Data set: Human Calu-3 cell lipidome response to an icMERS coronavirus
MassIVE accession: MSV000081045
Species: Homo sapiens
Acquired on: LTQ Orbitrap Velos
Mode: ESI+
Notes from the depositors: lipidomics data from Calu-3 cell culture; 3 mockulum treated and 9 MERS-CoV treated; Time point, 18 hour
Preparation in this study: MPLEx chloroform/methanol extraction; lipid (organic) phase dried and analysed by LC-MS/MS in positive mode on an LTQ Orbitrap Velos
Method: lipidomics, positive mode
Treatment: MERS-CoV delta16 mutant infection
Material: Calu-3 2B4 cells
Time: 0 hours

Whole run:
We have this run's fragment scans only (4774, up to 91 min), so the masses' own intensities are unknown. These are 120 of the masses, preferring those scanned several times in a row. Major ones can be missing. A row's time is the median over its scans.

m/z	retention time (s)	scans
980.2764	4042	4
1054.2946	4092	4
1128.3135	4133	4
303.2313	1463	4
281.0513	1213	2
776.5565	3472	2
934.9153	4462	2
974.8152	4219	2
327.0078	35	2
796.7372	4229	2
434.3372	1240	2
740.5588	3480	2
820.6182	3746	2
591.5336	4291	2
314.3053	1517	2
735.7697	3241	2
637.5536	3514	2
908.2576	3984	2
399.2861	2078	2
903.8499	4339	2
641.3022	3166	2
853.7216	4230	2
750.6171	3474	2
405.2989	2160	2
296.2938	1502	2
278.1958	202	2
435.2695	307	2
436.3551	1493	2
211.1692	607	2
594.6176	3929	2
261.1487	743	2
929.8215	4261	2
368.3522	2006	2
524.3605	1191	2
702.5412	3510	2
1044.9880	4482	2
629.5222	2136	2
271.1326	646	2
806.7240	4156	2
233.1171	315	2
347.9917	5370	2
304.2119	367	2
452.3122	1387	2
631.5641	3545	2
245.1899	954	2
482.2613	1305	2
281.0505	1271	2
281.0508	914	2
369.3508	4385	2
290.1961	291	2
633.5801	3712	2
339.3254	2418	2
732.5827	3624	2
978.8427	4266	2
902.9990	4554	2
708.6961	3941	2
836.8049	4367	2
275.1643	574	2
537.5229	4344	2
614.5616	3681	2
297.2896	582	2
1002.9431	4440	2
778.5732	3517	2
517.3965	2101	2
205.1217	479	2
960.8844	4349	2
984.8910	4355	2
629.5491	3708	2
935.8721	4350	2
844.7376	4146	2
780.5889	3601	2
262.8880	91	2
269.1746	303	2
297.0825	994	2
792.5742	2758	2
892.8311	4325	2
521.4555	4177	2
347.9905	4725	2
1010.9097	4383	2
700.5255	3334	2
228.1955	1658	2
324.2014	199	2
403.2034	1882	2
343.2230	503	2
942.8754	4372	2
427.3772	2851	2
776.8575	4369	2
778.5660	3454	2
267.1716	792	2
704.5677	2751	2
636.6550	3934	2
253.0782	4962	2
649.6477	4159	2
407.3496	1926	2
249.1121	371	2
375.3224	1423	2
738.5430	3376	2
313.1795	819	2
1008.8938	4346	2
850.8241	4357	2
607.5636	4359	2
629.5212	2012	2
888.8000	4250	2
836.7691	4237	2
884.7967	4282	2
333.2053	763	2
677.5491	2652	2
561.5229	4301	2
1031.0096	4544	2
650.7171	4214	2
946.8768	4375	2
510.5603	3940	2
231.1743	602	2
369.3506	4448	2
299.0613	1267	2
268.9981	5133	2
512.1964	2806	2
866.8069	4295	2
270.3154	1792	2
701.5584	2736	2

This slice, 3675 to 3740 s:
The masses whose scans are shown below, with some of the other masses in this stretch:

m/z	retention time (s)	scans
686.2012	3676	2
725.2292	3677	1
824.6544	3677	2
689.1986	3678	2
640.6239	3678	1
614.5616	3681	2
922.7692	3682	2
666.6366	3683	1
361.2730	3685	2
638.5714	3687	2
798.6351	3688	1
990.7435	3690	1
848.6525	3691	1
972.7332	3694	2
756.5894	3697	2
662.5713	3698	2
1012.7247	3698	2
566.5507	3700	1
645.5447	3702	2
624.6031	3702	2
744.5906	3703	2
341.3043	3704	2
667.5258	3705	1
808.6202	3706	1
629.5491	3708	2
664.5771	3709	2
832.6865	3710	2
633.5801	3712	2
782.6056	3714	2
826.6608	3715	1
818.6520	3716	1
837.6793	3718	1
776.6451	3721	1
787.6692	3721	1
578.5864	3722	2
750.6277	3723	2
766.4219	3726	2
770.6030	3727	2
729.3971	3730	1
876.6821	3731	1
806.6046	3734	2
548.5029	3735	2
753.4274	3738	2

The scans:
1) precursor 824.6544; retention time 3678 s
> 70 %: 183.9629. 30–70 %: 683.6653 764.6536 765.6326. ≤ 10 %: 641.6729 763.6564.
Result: The ion is C48H91NO7P+. This scan alone may not settle the call.

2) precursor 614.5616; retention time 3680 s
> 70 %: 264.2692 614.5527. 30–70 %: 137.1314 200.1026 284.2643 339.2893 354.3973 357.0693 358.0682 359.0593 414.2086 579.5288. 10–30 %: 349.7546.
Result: Tentative composition C37H74NO5+. The selected precursor is its M+2 isotope peak.

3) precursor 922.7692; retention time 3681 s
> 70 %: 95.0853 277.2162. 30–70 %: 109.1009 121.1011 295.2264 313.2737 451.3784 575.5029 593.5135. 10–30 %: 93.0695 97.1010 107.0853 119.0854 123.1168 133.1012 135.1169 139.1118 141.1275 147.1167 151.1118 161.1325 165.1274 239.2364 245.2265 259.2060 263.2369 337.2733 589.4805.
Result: Tentative composition C55H104NO9+.

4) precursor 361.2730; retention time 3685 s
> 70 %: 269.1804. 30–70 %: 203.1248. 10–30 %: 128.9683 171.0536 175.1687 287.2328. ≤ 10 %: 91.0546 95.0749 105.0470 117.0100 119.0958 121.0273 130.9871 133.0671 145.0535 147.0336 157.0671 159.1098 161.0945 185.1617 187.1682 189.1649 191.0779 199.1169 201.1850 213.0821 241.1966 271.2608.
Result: Tentative composition C23H37O3+. Much of the strong signal is not assigned to this ion.

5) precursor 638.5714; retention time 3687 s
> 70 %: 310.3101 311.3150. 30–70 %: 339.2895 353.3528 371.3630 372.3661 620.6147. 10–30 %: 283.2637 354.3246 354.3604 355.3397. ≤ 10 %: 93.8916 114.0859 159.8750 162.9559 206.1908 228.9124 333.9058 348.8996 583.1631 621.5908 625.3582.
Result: Fragment formulas: 339.2895 C21H39O3+, 310.3101 C20H40NO+, 283.2637 C18H35O2+. Tentative composition C39H76NO5+.

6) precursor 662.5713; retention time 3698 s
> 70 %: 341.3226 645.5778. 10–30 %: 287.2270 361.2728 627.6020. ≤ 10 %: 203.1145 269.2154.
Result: Tentative composition C41H76NO5+. This scan alone may not settle the call.

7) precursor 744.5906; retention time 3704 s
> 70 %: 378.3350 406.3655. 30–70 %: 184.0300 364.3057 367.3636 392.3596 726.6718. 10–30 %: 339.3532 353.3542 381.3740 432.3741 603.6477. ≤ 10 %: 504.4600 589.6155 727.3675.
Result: Tentative composition C42H83NO7P+. This scan alone may not settle the call.

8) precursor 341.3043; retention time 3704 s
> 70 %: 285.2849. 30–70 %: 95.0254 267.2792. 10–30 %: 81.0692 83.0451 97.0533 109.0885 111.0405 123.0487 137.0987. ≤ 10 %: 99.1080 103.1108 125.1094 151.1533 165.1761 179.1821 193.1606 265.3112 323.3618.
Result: The ion is C21H41O3+. This scan alone may not settle the call. Much of the strong signal is not assigned to this ion.

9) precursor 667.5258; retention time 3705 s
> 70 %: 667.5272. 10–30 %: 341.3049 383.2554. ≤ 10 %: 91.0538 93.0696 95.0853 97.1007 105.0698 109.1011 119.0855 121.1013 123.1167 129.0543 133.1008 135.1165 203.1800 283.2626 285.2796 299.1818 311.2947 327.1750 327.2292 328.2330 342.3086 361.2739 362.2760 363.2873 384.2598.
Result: Fragment formulas: 383.2554 C23H36NaO3+, 361.2739 C23H37O3+, 341.3049 C21H41O3+, 327.2292 C20H32NaO2+. Tentative composition C41H72NaO5+.

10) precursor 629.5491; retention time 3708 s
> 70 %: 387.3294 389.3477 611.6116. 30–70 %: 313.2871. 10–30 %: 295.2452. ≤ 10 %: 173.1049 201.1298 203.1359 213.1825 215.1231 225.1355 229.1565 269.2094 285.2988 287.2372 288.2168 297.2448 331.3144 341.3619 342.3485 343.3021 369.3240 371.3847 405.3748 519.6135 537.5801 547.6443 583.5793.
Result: The ion is C41H73O4+. This scan alone may not settle the call. Much of the strong signal is not assigned to this ion.

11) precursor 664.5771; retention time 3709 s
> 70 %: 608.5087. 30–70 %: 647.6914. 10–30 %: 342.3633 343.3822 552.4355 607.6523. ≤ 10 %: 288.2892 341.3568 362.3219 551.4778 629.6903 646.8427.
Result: Tentative composition C41H76NO5+. The selected precursor is its M+2 isotope peak.

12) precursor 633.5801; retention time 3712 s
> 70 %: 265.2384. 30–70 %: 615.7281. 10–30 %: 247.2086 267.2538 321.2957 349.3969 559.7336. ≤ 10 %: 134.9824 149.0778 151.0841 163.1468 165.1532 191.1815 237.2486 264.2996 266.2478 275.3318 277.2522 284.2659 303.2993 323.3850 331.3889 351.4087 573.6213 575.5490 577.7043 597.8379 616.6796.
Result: Tentative composition C41H77O4+. This scan alone may not settle the call.

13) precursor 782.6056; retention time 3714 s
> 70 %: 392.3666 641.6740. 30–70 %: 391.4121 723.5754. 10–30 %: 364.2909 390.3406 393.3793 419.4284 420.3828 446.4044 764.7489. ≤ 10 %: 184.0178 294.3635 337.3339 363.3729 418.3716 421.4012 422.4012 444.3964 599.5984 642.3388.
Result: Tentative composition C45H85NO7P+.

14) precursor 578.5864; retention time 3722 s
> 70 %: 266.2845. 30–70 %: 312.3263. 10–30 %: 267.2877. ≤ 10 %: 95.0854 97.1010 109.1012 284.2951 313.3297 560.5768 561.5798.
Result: Likely formula C38H75NO2 ([M+H]+, ion C38H76NO2+). (p = 0.70).
Possible structures for C38H75NO2 [M+H]+ (probability):
  N-[(E,2S,3R)-3-hydroxyoctadec-4-en-2-yl]icosanamide, CCCCCCCCCCCCCC=CC(O)C(C)NC(=O)CCCCCCCCCCCCCCCCCCC, p=22%
  other, p=78%

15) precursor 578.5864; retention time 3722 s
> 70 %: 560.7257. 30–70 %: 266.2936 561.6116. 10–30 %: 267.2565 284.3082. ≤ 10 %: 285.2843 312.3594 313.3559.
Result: The ion is C38H76NO2+. This scan alone may not settle the call. Much of the strong signal is not assigned to this ion.

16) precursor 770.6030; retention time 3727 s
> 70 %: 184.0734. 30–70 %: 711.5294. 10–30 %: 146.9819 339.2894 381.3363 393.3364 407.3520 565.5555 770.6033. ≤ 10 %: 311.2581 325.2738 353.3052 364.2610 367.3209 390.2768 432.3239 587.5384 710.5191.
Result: Losses from the precursor: C3H9N to 711.5294. Tentative composition C42H86NNaO7P+. (p = 0.81) Likely class: Glycerophospholipids.

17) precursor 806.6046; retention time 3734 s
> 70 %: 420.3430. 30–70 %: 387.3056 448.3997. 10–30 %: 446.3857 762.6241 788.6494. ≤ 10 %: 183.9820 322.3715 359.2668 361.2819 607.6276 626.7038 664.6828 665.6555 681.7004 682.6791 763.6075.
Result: Tentative composition C47H85NO7P+.

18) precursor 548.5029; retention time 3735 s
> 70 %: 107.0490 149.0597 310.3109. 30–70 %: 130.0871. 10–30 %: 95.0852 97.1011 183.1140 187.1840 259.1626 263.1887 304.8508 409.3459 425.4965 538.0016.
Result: Assigned product ions: 310.3109 C20H40NO+, 107.0490 C7H7O+. Tentative composition C35H66NO3+. (p = 0.74).
Possible structures for C35H62O3 [M+NH4]+ (probability):
  Irganox 1076, CCCCCCCCCCCCCCCCCCOC(=O)CCc1cc(C(C)(C)C)c(O)c(C(C)(C)C)c1, p=20%
  hexacosyl 3-(4-hydroxyphenyl)propanoate, CCCCCCCCCCCCCCCCCCCCCCCCCCOC(=O)CCc1ccc(O)cc1, p=9%
  3-(4-hydroxyphenyl)propyl hexacosanoate, CCCCCCCCCCCCCCCCCCCCCCCCCC(=O)OCCCc1ccc(O)cc1, p=4%
  other, p=67%

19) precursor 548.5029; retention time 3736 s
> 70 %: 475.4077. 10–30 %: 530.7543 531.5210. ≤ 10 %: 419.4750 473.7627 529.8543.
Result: Tentative composition C35H66NO3+. This scan alone may not settle the call. Much of the strong signal is not assigned to this ion.

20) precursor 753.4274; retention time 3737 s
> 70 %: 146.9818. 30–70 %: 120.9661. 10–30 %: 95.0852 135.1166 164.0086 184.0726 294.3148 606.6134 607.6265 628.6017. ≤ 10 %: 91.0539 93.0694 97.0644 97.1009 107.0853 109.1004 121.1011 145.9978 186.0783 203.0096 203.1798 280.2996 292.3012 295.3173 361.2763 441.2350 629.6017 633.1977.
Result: By mass alone: 135.1166 C10H15+, 121.1011 C9H13+, 109.1004 C8H13+, 95.0852 C7H11+, 93.0694 C7H9+. No confident formula. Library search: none.

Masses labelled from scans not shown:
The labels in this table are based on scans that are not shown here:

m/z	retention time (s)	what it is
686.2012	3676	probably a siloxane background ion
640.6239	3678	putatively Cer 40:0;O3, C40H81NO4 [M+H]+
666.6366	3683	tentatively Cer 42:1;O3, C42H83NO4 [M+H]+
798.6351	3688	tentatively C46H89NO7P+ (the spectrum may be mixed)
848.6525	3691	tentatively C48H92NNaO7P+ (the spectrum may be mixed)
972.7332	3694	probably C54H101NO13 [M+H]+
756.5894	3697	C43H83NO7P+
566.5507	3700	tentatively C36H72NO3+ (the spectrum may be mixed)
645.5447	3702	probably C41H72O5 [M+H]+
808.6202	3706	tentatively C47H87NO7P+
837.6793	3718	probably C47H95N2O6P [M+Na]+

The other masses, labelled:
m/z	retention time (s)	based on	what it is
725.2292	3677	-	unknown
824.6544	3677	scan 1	probably C48H91NO7P+
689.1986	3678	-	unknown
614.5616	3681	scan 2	perhaps an isotope peak of C37H74NO5+
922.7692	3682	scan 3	tentatively C55H104NO9+
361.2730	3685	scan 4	tentatively C23H37O3+ (the spectrum may be mixed)
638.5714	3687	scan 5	tentatively C39H76NO5+
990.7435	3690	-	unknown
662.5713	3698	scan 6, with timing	probably [M+NH4]+ of the molecule that gives 645.5447 (C41H72O5)
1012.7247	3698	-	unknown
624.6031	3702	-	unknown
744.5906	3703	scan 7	tentatively C42H83NO7P+
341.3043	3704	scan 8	probably C21H41O3+ (the spectrum may be mixed)
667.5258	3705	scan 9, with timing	probably [M+Na]+ of the molecule that gives 645.5447 (C41H72O5)
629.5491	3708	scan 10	probably C41H73O4+ (the spectrum may be mixed)
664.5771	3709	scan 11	perhaps an isotope peak of C41H76NO5+
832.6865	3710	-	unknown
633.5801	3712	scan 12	tentatively C41H77O4+
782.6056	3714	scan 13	tentatively C45H85NO7P+
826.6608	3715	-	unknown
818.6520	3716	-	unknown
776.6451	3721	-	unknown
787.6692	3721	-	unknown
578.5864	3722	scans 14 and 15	probably C38H75NO2 [M+H]+
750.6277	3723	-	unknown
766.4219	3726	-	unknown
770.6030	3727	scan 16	tentatively C42H86NNaO7P+
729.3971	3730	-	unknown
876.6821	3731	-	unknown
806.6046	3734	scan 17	tentatively C47H85NO7P+
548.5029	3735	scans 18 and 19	tentatively C35H66NO3+
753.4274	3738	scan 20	unknown

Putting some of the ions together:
- At 3702 s, 3 masses probably come from one molecule, C41H72O5: 645.5447 [M+H]+, 667.5258 [M+Na]+ and 662.5713 [M+NH4]+.